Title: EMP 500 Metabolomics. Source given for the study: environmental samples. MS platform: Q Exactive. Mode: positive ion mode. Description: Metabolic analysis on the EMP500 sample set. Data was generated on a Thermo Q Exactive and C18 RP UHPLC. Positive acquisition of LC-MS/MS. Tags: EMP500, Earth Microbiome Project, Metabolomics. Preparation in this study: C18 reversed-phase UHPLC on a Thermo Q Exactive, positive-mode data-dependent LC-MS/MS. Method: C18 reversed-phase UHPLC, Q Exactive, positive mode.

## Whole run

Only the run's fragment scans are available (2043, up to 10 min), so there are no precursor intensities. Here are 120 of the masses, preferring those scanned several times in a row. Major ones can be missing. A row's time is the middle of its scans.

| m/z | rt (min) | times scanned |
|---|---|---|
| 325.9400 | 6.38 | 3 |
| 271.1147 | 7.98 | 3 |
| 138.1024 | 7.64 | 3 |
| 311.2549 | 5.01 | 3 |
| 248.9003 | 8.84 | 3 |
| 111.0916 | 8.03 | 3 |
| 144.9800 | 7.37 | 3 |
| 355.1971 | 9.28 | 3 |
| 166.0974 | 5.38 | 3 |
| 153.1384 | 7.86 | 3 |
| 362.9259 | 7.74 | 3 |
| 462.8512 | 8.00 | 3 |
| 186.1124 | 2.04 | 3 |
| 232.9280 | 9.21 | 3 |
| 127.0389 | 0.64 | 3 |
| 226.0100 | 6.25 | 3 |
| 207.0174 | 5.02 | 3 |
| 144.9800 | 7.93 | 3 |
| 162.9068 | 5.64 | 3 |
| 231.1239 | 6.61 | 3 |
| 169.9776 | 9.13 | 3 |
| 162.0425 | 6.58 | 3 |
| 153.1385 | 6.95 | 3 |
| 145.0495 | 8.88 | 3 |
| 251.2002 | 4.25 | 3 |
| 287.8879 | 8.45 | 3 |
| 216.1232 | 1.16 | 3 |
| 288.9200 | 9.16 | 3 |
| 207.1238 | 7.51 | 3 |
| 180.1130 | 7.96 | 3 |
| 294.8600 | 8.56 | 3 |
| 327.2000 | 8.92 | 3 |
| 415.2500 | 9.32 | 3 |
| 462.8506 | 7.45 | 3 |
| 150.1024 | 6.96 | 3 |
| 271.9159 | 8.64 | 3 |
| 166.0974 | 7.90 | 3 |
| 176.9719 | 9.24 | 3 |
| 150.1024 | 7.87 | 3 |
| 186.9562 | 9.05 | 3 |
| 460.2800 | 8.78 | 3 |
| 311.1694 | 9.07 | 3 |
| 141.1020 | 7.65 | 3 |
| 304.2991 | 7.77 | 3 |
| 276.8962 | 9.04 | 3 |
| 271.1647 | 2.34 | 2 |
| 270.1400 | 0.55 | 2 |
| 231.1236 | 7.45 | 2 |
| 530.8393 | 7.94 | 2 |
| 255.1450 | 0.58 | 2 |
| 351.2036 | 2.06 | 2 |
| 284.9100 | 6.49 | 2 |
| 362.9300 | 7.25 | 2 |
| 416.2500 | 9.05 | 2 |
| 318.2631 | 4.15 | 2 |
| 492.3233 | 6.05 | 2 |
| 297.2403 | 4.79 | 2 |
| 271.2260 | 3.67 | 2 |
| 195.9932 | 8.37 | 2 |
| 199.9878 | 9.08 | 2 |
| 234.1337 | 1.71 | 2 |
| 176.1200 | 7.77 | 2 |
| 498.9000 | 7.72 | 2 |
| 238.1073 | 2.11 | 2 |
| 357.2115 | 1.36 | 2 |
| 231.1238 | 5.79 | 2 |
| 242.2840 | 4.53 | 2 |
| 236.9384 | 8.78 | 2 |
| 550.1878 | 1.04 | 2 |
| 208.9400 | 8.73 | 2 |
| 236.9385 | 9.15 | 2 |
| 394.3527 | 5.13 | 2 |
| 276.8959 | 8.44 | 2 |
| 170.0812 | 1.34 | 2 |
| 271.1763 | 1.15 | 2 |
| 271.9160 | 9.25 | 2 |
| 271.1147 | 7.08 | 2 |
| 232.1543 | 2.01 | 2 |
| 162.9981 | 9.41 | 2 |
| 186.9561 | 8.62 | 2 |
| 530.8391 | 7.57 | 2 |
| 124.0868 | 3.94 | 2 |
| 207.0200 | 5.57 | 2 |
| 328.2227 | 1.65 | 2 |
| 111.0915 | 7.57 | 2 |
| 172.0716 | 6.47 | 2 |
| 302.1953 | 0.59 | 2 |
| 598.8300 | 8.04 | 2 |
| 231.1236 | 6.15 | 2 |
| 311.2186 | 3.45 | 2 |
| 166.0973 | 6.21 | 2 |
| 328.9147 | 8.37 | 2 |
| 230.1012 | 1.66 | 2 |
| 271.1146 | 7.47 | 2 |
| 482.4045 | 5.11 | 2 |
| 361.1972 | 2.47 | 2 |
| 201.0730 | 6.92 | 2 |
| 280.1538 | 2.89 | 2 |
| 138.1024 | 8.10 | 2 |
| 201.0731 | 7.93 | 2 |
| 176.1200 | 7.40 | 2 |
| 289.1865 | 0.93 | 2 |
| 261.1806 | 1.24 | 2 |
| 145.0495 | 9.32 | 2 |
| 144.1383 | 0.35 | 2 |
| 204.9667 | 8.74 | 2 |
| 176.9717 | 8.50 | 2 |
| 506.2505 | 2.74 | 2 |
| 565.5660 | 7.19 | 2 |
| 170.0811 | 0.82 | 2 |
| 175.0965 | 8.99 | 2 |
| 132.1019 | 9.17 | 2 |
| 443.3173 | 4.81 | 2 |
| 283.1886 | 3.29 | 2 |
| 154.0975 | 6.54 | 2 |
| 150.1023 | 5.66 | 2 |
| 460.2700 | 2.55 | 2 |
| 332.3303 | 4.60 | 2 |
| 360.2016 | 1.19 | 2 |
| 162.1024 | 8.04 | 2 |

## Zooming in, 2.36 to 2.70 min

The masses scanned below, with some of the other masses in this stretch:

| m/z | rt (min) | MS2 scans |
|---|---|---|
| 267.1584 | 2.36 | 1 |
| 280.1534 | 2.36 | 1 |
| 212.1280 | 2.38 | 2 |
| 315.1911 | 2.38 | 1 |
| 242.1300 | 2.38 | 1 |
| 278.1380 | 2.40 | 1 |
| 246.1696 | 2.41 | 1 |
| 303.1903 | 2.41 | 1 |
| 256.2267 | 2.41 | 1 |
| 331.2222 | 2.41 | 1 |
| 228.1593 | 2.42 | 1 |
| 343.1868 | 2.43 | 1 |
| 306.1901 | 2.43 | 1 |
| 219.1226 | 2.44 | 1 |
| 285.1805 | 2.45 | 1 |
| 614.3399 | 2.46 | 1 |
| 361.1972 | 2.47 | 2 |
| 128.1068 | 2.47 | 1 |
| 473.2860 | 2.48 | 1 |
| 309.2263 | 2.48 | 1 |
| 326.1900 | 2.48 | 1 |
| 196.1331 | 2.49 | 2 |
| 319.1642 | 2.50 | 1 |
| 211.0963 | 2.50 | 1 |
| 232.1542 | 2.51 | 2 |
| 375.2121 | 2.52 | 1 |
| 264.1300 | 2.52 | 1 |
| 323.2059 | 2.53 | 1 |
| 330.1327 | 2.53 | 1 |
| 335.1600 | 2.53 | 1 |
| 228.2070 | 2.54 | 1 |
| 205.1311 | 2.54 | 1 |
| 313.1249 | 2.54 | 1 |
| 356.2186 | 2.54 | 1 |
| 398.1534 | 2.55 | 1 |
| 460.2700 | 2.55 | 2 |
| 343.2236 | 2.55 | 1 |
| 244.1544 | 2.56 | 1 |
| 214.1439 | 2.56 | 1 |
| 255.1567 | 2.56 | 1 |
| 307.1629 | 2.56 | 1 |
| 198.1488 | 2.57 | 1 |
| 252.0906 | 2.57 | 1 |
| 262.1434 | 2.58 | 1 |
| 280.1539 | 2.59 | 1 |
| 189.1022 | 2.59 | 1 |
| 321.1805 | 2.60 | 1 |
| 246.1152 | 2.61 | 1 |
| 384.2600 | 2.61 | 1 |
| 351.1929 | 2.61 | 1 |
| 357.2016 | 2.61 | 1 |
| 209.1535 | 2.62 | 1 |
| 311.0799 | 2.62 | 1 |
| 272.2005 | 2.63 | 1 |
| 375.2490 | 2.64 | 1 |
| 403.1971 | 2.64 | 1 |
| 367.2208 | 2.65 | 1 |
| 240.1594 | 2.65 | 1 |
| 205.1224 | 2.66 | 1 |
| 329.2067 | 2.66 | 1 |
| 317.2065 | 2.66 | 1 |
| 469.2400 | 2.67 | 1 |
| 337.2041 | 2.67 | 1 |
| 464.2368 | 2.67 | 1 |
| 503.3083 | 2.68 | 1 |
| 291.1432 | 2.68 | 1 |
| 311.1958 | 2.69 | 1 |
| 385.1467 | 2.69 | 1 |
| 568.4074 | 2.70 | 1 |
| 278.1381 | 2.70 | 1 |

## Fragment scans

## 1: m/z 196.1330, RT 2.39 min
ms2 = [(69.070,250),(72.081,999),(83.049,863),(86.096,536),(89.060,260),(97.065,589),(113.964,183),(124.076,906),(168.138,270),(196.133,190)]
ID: Composition C11H18NO2+; not identified further. May be an in-source fragment.
Assigned peaks:
- m/z 69.070 C5H9+
- m/z 72.081 C4H10N+
- m/z 83.049 C5H7O+
- m/z 86.096 C5H12N+
- m/z 97.065 C6H9O+
- m/z 124.076 C7H10NO+
- m/z 168.138 C10H18NO+
- m/z 196.133 precursor

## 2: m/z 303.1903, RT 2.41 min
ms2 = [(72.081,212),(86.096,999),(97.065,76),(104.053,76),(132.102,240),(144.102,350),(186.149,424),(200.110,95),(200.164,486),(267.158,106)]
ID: Small ions: 144.102 C7H14NO2+, 86.096 C5H12N+, 72.081 C4H10N+. Ranked ion formulas (unconfirmed): C14H27N2O5+, score 0.24. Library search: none.

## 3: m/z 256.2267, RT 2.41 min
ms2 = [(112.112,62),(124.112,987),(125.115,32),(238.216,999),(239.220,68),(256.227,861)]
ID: Composition C15H30NO2+; not identified further.
Assigned peaks:
- m/z 112.112 C7H14N+
- m/z 124.112 C8H14N+
- m/z 238.216 C15H28NO+
- m/z 256.227 precursor

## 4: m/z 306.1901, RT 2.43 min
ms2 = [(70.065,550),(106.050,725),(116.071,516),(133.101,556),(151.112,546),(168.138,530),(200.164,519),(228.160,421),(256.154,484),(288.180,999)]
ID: Ion C14H28NO6+, likely [M+H]+ of C14H27NO6; structure open.
Assigned peaks:
- m/z 70.065 C4H8N+
- m/z 106.050 C3H8NO3+
- m/z 116.071 C5H10NO2+
- m/z 133.101 C10H13+
- m/z 151.112 C10H15O+
- m/z 168.138 C10H18NO+
- m/z 200.164 C11H22NO2+
- m/z 228.160 C12H22NO3+
- m/z 256.154 C13H22NO4+
- m/z 288.180 C14H26NO5+

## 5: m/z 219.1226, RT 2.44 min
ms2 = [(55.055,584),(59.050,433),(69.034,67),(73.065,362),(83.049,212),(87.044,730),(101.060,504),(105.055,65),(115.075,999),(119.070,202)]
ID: Ion C10H19O5+, likely [M+H]+ of C10H18O5; structure open.
Candidates for C10H18O5 [M+H]+, with the chance of each:
- 3-(3-hydroxypentanoyloxy)pentanoic acid, CCC(O)CC(=O)OC(CC)CC(=O)O 0.04
- methyl 3-(3-hydroxybutanoyloxy)pentanoate, CCC(CC(=O)OC)OC(=O)CC(C)O 0.04
- 3-(3-hydroxyhexanoyloxy)butanoic acid, CCCC(O)CC(=O)OC(C)CC(=O)O 0.04
- other 0.88
Assigned peaks:
- m/z 55.055 C4H7+
- m/z 59.050 C3H7O+
- m/z 69.034 C4H5O+
- m/z 73.065 C4H9O+
- m/z 83.049 C5H7O+
- m/z 87.044 C4H7O2+
- m/z 101.060 C5H9O2+
- m/z 105.055 C4H9O3+
- m/z 115.075 C6H11O2+
- m/z 119.070 C5H11O3+

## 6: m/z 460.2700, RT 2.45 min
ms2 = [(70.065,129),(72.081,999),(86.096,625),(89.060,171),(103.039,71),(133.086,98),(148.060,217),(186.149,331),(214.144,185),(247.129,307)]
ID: Small ions: 133.086 C6H13O3+, 103.039 C4H7O3+, 89.060 C4H9O2+, 86.096 C5H12N+, 72.081 C4H10N+, 70.065 C4H8N+. Formula: undetermined. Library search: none.

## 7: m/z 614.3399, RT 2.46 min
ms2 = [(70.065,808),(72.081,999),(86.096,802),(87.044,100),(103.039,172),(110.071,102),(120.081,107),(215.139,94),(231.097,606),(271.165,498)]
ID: Small ions: 120.081 C8H10N+, 110.071 C5H8N3+, 103.039 C4H7O3+, 87.044 C4H7O2+, 86.096 C5H12N+, 72.081 C4H10N+, 70.065 C4H8N+. Formula: undetermined. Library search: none.

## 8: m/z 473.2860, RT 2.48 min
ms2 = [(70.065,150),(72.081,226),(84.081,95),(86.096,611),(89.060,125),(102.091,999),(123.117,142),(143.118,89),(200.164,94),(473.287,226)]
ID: Small ions: 123.117 C9H15+, 89.060 C4H9O2+, 86.096 C5H12N+, 84.081 C5H10N+, 72.081 C4H10N+, 70.065 C4H8N+. Ranked ion formulas (unconfirmed): C23H41N2O8+, score 0.33. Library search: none.

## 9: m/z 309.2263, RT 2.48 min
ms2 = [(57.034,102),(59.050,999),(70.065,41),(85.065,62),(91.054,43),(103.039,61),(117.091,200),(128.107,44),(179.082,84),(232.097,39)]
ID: Ion C15H33O6+, likely [M+H]+ of C15H32O6; structure open. Likely class: Organooxygen compounds.
Candidates for C15H32O6 [M+H]+, with the chance of each:
- PPG (5), CC(O)COC(C)COC(C)COC(C)COC(C)CO 0.28
- CC(O)COCC(C)OC(C)COCC(C)OC(C)CO 0.08
- CC(O)COC(C)COCC(C)OCC(C)OCC(C)O 0.04
- OCCCOCCCOCCCOCCCOCCCO 0.03
- other 0.57
Assigned peaks:
- m/z 57.034 C3H5O+
- m/z 59.050 C3H7O+
- m/z 85.065 C5H9O+
- m/z 91.054 C7H7+
- m/z 103.039 C4H7O3+
- m/z 117.091 C6H13O2+

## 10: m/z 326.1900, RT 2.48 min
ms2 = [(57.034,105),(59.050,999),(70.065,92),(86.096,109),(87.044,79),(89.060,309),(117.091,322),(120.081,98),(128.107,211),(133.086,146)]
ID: Small ions: 128.107 C7H14NO+, 120.081 C8H10N+, 89.060 C4H9O2+, 87.044 C4H7O2+, 86.096 C5H12N+, 70.065 C4H8N+, 59.050 C3H7O+, 57.034 C3H5O+. Formula: undetermined. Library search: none.

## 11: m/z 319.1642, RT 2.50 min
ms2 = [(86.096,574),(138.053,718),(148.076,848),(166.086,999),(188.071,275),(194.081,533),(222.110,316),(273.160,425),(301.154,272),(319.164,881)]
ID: Ion C17H23N2O4+, likely [M+H]+ of C17H22N2O4; structure open.
Assigned peaks:
- m/z 86.096 C5H12N+
- m/z 148.076 C9H10NO+
- m/z 166.086 C9H12NO2+
- m/z 188.071 C11H10NO2+
- m/z 194.081 C10H12NO3+
- m/z 273.160 C16H21N2O2+
- m/z 301.154 C17H21N2O3+
- m/z 319.164 precursor

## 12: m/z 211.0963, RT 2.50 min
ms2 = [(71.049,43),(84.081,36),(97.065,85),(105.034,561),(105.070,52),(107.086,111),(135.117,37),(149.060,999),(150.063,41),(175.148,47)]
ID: Ion C11H15O4+, likely [M+H]+ of C11H14O4; structure open. Likely class: Benzene and substituted derivatives.
Candidates for C11H14O4 [M+H]+, with the chance of each:
- 2-(2-Hydroxyethoxy)ethyl benzoate, O=C(OCCOCCO)c1ccccc1 0.37
- other 0.63
Assigned peaks:
- m/z 71.049 C4H7O+
- m/z 97.065 C6H9O+
- m/z 105.034 C7H5O+
- m/z 105.070 C8H9+
- m/z 107.086 C8H11+
- m/z 149.060 C9H9O2+

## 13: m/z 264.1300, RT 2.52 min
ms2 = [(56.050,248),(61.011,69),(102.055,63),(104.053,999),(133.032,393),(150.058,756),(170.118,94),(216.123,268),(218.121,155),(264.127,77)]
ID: Small ions: 102.055 C4H8NO2+, 56.050 C3H6N+. Formula: undetermined. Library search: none.

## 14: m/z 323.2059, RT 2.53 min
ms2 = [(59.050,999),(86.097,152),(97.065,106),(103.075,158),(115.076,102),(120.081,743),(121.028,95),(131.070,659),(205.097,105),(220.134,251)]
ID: Small ions: 131.070 C6H11O3+, 120.081 C8H10N+, 115.076 C6H11O2+, 103.075 C5H11O2+, 97.065 C6H9O+, 86.097 C5H12N+, 59.050 C3H7O+. Formula: undetermined. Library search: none.

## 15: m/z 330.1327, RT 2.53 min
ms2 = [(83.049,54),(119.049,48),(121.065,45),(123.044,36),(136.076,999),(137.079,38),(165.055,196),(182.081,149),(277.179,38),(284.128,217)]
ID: Ion C18H20NO5+, likely [M+H]+ of C18H19NO5; structure open. Likely class: Carboxylic acids and derivatives.
Candidates for C18H19NO5 [M+H]+, with the chance of each:
- O=C(CCc1ccc(O)cc1)NC(Cc1ccc(O)cc1)C(=O)O (in silico) 0.15
- other 0.85
Assigned peaks:
- m/z 83.049 C5H7O+
- m/z 119.049 C8H7O+
- m/z 121.065 C8H9O+
- m/z 136.076 C8H10NO+
- m/z 165.055 C9H9O3+
- m/z 182.081 C9H12NO3+
- m/z 284.128 C17H18NO3+

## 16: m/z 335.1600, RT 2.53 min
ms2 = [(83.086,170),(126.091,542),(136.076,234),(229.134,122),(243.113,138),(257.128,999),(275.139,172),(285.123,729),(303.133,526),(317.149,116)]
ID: Ion C17H23N2O5+, likely [M+H]+ of C17H22N2O5; structure open.
Assigned peaks:
- m/z 83.086 C6H11+
- m/z 126.091 C7H12NO+
- m/z 136.076 C8H10NO+
- m/z 229.134 C14H17N2O+
- m/z 243.113 C14H15N2O2+
- m/z 257.128 C15H17N2O2+
- m/z 275.139 C15H19N2O3+
- m/z 285.123 C16H17N2O3+
- m/z 303.133 C16H19N2O4+
- m/z 317.149 C17H21N2O4+

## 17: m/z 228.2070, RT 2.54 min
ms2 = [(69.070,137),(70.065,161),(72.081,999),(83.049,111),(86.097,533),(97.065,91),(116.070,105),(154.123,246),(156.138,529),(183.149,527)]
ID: Composition C12H26N3O+; not identified further.
Assigned peaks:
- m/z 69.070 C5H9+
- m/z 70.065 C4H8N+
- m/z 72.081 C4H10N+
- m/z 83.049 C5H7O+
- m/z 86.097 C5H12N+
- m/z 97.065 C6H9O+
- m/z 154.123 C9H16NO+
- m/z 156.138 C9H18NO+
- m/z 183.149 C10H19N2O+

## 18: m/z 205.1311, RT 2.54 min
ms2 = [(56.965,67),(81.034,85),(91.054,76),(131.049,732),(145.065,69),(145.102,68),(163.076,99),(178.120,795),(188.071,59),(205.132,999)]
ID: Composition C10H18N2NaO+; not identified further. This scan alone may not settle the call.
Assigned peaks:
- m/z 81.034 C5H5O+
- m/z 91.054 C7H7+
- m/z 178.120 C9H17NNaO+
- m/z 205.132 precursor

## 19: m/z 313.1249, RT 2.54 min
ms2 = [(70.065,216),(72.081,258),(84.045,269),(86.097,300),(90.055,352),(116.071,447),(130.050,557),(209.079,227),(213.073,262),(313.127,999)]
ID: Small ions: 130.050 C5H8NO3+, 116.071 C5H10NO2+, 90.055 C3H8NO2+, 86.097 C5H12N+, 84.045 C4H6NO+, 72.081 C4H10N+, 70.065 C4H8N+. Formula: undetermined. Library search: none.

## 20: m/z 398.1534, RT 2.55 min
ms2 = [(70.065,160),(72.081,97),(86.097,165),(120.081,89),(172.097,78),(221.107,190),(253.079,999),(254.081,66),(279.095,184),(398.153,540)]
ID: [M+H]+ of C21H23N3O3S; a weak lead is O=C(O)COCCN1CCN(C2=Nc3ccccc3Sc3ccccc32)CC1 or something close to it. Likely class: Benzothiazepines.
Candidates for C21H23N3O3S [M+H]+, with the chance of each:
- O=C(O)COCCN1CCN(C2=Nc3ccccc3Sc3ccccc32)CC1 0.39
- other 0.61
Assigned peaks:
- m/z 70.065 C4H8N+
- m/z 72.081 C4H10N+
- m/z 86.097 C5H12N+
- m/z 120.081 C8H10N+
- m/z 172.097 C8H14NO3+
- m/z 221.107 C15H13N2+
- m/z 253.079 C15H13N2S+
- m/z 279.095 C17H15N2S+
- m/z 398.153 precursor

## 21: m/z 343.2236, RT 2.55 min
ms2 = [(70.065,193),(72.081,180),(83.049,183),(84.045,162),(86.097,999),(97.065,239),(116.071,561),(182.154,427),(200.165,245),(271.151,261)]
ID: Ion C17H31N2O5+, likely [M+H]+ of C17H30N2O5; structure open. Likely class: Carboxylic acids and derivatives.
Assigned peaks:
- m/z 70.065 C4H8N+
- m/z 72.081 C4H10N+
- m/z 83.049 C5H7O+
- m/z 84.045 C4H6NO+
- m/z 86.097 C5H12N+
- m/z 97.065 C6H9O+
- m/z 116.071 C5H10NO2+
- m/z 182.154 C11H20NO+
- m/z 200.165 C11H22NO2+

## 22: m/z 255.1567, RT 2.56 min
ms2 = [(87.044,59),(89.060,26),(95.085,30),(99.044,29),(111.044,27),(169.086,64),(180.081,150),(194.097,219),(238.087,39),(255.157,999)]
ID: Small ions: 89.060 C4H9O2+, 87.044 C4H7O2+. Formula: undetermined. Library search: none.

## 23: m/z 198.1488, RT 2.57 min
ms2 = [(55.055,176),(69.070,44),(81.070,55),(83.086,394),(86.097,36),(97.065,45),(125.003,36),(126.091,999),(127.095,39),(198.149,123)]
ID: Composition C11H20NO2+; not identified further.
Assigned peaks:
- m/z 55.055 C4H7+
- m/z 69.070 C5H9+
- m/z 81.070 C6H9+
- m/z 83.086 C6H11+
- m/z 97.065 C6H9O+
- m/z 126.091 C7H12NO+
- m/z 198.149 precursor

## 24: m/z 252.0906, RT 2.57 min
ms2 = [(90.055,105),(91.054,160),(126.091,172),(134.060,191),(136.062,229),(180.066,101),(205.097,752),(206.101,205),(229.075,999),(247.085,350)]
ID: Small ions: 126.091 C7H12NO+, 91.054 C7H7+, 90.055 C3H8NO2+. Formula: undetermined. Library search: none.

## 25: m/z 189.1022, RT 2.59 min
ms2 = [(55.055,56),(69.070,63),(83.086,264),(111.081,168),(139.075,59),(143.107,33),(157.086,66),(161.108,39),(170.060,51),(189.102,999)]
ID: Tentative composition C11H13N2O+. This ion alone may not settle the call.

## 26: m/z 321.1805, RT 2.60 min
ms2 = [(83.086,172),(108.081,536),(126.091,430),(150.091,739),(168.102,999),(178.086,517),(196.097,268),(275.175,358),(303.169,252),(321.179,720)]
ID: Ion C17H25N2O4+, likely [M+H]+ of C17H24N2O4; structure open.
Assigned peaks:
- m/z 83.086 C6H11+
- m/z 108.081 C7H10N+
- m/z 126.091 C7H12NO+
- m/z 150.091 C9H12NO+
- m/z 168.102 C9H14NO2+
- m/z 178.086 C10H12NO2+
- m/z 196.097 C10H14NO3+
- m/z 275.175 C16H23N2O2+
- m/z 303.169 C17H23N2O3+
- m/z 321.179 precursor

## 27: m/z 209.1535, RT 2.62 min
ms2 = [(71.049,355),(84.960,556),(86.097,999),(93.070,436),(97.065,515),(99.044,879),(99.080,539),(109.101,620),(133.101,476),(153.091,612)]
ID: Mass differences fit C4H8 to 153.091. Small ions: 133.101 C10H13+, 109.101 C8H13+, 99.044 C5H7O2+, 97.065 C6H9O+, 93.070 C7H9+, 86.097 C5H12N+, 71.049 C4H7O+. Formula: undetermined. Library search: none.

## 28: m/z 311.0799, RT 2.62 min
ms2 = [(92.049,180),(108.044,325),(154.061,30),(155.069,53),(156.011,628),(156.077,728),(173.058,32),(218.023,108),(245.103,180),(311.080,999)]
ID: Level 2: Sulfadimethoxine | C12H14N4O4S | [M+H]+ | c1cc(S(=O)(=O)Nc2cc(OC)nc(OC)n2)ccc1N The spectrum does not separate it from Sulfadoxine (COc1ncnc(NS(=O)(=O)c2ccc(N)cc2)c1OC). Compound class: Benzene and substituted derivatives.
Assigned peaks:
- m/z 92.049 C6H6N+
- m/z 108.044 C6H6NO+
- m/z 154.061 C6H8N3O2+
- m/z 156.011 C6H6NO2S+
- m/z 156.077 C6H10N3O2+
- m/z 218.023 C6H8N3O4S+
- m/z 245.103 C12H13N4O2+
- m/z 311.080 precursor

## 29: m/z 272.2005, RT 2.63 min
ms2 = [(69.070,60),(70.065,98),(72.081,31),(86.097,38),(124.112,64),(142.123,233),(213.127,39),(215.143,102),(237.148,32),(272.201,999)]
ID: Ion C18H26NO+, likely [M+H]+ of C18H25NO; structure open.
Candidates for C18H25NO [M+H]+, with the chance of each:
- Dextromethorphan, COc1ccc2c(c1)C13CCCCC1C(C2)N(C)CC3 0.26
- COc1cccc2c1CC1C3CCCCC23CCN1C 0.05
- other 0.69
Assigned peaks:
- m/z 69.070 C5H9+
- m/z 70.065 C4H8N+
- m/z 72.081 C4H10N+
- m/z 86.097 C5H12N+
- m/z 124.112 C8H14N+
- m/z 142.123 C8H16NO+
- m/z 213.127 C15H17O+
- m/z 215.143 C15H19O+
- m/z 272.201 precursor

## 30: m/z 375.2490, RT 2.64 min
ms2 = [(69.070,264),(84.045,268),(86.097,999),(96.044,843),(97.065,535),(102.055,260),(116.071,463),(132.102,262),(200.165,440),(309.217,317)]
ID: Level 4: C18H34N2O6 | [M+H]+.
Assigned peaks:
- m/z 69.070 C5H9+
- m/z 84.045 C4H6NO+
- m/z 86.097 C5H12N+
- m/z 96.044 C5H6NO+
- m/z 97.065 C6H9O+
- m/z 102.055 C4H8NO2+
- m/z 116.071 C5H10NO2+
- m/z 132.102 C6H14NO2+
- m/z 200.165 C11H22NO2+
- m/z 309.217 C17H29N2O3+

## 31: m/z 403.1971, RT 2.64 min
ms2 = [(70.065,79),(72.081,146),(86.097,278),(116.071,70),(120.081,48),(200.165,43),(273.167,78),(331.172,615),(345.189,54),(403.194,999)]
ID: Small ions: 120.081 C8H10N+, 116.071 C5H10NO2+, 86.097 C5H12N+, 72.081 C4H10N+, 70.065 C4H8N+. Formula: undetermined. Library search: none.

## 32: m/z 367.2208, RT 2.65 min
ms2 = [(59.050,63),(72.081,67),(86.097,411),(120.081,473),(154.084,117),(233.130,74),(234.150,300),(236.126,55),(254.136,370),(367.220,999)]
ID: Ion C17H32N2NaO5+, likely [M+Na]+ of C17H32N2O5; structure open. Likely class: Carboxylic acids and derivatives.
Assigned peaks:
- m/z 59.050 C3H7O+
- m/z 72.081 C4H10N+
- m/z 86.097 C5H12N+
- m/z 120.081 C8H10N+
- m/z 154.084 C6H13NNaO2+
- m/z 234.150 C14H20NO2+
- m/z 236.126 C11H19NNaO3+
- m/z 254.136 C11H21NNaO4+
- m/z 367.220 precursor

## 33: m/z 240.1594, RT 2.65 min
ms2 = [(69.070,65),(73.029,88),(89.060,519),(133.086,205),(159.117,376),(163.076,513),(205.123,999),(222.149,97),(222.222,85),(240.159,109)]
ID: Composition C13H22NO3+; not identified further. Likely class: Phenylpropanoic acids.
Assigned peaks:
- m/z 69.070 C5H9+
- m/z 73.029 C3H5O2+
- m/z 159.117 C12H15+
- m/z 163.076 C10H11O2+
- m/z 205.123 C13H17O2+
- m/z 222.149 C13H20NO2+
- m/z 240.159 precursor

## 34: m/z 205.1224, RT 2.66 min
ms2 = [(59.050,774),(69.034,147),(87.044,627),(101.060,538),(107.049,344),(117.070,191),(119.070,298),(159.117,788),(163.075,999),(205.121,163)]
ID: Composition C13H17O2+; not identified further.
Assigned peaks:
- m/z 59.050 C3H7O+
- m/z 69.034 C4H5O+
- m/z 87.044 C4H7O2+
- m/z 101.060 C5H9O2+
- m/z 107.049 C7H7O+
- m/z 117.070 C9H9+
- m/z 159.117 C12H15+
- m/z 163.075 C10H11O2+
- m/z 205.121 precursor

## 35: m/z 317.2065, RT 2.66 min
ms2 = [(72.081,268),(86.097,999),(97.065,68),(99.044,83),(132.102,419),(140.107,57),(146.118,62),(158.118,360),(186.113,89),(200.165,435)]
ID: Tentative composition C15H29N2O5+. This ion alone may not settle the call.
Assigned peaks:
- m/z 72.081 C4H10N+
- m/z 86.097 C5H12N+
- m/z 97.065 C6H9O+
- m/z 99.044 C5H7O2+
- m/z 132.102 C6H14NO2+
- m/z 140.107 C8H14NO+
- m/z 146.118 C7H16NO2+
- m/z 158.118 C8H16NO2+
- m/z 186.113 C9H16NO3+
- m/z 200.165 C11H22NO2+

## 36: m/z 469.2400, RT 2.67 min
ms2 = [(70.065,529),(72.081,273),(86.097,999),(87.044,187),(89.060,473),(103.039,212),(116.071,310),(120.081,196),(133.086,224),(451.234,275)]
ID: Small ions: 120.081 C8H10N+, 116.071 C5H10NO2+, 103.039 C4H7O3+, 89.060 C4H9O2+, 87.044 C4H7O2+, 86.097 C5H12N+, 72.081 C4H10N+, 70.065 C4H8N+. Ranked ion formulas (unconfirmed): C19H37N2O11+, score 0.10. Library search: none.

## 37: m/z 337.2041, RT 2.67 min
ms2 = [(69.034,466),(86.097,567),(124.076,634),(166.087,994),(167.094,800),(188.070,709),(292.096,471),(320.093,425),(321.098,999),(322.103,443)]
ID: Small ions: 124.076 C7H10NO+, 86.097 C5H12N+, 69.034 C4H5O+. Formula: undetermined. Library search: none.

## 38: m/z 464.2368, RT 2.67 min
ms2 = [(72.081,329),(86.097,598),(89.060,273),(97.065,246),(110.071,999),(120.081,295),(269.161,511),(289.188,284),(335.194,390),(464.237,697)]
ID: Mass differences fit C5H7NO3 to 335.194. Small ions: 120.081 C8H10N+, 97.065 C6H9O+, 89.060 C4H9O2+, 86.097 C5H12N+, 72.081 C4H10N+. Formula: undetermined. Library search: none.

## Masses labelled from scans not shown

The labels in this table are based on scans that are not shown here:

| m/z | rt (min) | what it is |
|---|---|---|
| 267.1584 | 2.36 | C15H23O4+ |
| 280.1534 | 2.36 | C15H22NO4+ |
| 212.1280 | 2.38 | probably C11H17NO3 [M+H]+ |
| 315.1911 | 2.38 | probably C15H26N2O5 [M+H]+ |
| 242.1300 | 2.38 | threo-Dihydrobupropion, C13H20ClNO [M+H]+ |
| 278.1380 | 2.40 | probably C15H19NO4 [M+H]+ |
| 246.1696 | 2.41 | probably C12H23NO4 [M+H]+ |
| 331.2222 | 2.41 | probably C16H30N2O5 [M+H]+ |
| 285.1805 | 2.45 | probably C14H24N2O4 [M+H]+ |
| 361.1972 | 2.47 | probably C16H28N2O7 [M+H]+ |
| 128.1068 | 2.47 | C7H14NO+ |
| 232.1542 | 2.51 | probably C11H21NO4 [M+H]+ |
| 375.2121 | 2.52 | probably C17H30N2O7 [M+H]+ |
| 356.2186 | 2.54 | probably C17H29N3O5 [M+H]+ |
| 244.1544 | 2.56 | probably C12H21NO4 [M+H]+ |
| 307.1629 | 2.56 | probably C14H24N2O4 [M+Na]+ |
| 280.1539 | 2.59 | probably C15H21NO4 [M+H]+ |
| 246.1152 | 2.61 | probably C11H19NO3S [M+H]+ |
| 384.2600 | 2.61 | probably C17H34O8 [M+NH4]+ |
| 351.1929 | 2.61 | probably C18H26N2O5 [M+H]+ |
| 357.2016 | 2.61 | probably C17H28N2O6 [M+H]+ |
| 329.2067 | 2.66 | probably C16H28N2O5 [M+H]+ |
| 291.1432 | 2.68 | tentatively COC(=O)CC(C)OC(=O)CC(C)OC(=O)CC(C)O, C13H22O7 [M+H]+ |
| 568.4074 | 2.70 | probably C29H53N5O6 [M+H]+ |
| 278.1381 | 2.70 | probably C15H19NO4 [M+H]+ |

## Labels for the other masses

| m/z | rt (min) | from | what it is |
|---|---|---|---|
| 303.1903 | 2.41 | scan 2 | unknown |
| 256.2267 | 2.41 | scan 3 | C15H30NO2+ |
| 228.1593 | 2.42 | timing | probably [M+H-H2O]+ of the molecule that gives 246.1696 (C12H23NO4) |
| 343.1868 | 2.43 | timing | probably [M+H-H2O]+ of the molecule that gives 361.1972 (C16H28N2O7) |
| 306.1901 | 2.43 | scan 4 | probably C14H27NO6 [M+H]+ |
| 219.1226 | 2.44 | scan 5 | probably C10H18O5 [M+H]+ |
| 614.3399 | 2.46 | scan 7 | unknown |
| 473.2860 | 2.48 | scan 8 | unknown |
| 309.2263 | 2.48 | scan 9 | probably C15H32O6 [M+H]+ |
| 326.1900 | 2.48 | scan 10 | unknown |
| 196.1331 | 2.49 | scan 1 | C11H18NO2+ |
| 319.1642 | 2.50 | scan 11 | probably C17H22N2O4 [M+H]+ |
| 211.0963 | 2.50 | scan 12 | probably C11H14O4 [M+H]+ |
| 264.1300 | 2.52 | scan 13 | unknown |
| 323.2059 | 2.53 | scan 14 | unknown |
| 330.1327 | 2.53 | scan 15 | probably C18H19NO5 [M+H]+ |
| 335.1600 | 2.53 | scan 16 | probably C17H22N2O5 [M+H]+ |
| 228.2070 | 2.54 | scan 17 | C12H26N3O+ |
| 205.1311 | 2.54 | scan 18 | probably C10H18N2NaO+ |
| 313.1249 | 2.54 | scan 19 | unknown |
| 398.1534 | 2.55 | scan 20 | tentatively O=C(O)COCCN1CCN(C2=Nc3ccccc3Sc3ccccc32)CC1 or an isomer, C21H23N3O3S [M+H]+ |
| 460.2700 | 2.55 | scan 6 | unknown |
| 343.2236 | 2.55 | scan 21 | probably C17H30N2O5 [M+H]+ |
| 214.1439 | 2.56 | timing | probably [M+H-H2O]+ of the molecule that gives 232.1542 (C11H21NO4) |
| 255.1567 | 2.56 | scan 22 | unknown |
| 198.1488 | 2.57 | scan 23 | C11H20NO2+ |
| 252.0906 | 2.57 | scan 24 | unknown |
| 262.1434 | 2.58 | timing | probably [M+H-H2O]+ of the molecule that gives 280.1539 (C15H21NO4) |
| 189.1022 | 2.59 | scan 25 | tentatively C11H13N2O+ |
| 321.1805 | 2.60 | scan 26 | probably C17H24N2O4 [M+H]+ |
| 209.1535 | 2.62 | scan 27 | unknown |
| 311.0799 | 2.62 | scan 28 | putatively Sulfadimethoxine or an isomer, C12H14N4O4S [M+H]+, often an added standard |
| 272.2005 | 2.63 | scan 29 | probably C18H25NO [M+H]+ |
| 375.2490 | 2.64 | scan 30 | probably C18H34N2O6 [M+H]+ |
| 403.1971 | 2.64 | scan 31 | unknown |
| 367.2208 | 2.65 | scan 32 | probably C17H32N2O5 [M+Na]+ |
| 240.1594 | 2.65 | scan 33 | C13H22NO3+ |
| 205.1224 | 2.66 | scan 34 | C13H17O2+ |
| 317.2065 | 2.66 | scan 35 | tentatively C15H29N2O5+ |
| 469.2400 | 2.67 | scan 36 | unknown |
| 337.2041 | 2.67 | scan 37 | unknown |
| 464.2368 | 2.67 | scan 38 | unknown |
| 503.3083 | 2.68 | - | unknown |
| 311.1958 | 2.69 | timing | probably [M+H-H2O]+ of the molecule that gives 329.2067 (C16H28N2O5) |
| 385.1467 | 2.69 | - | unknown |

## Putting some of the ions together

- At 2.41 min, 2 masses probably come from one molecule, C12H23NO4: 246.1696 [M+H]+ and 228.1593 [M+H-H2O]+.
- At 2.47 min, 2 masses probably come from one molecule, C16H28N2O7: 361.1972 [M+H]+ and 343.1868 [M+H-H2O]+.
- At 2.51 min, 2 masses probably come from one molecule, C11H21NO4: 232.1542 [M+H]+ and 214.1439 [M+H-H2O]+.
- At 2.59 min, 2 masses probably come from one molecule, C15H21NO4: 280.1539 [M+H]+ and 262.1434 [M+H-H2O]+.
- At 2.66 min, 2 masses probably come from one molecule, C16H28N2O5: 329.2067 [M+H]+ and 311.1958 [M+H-H2O]+.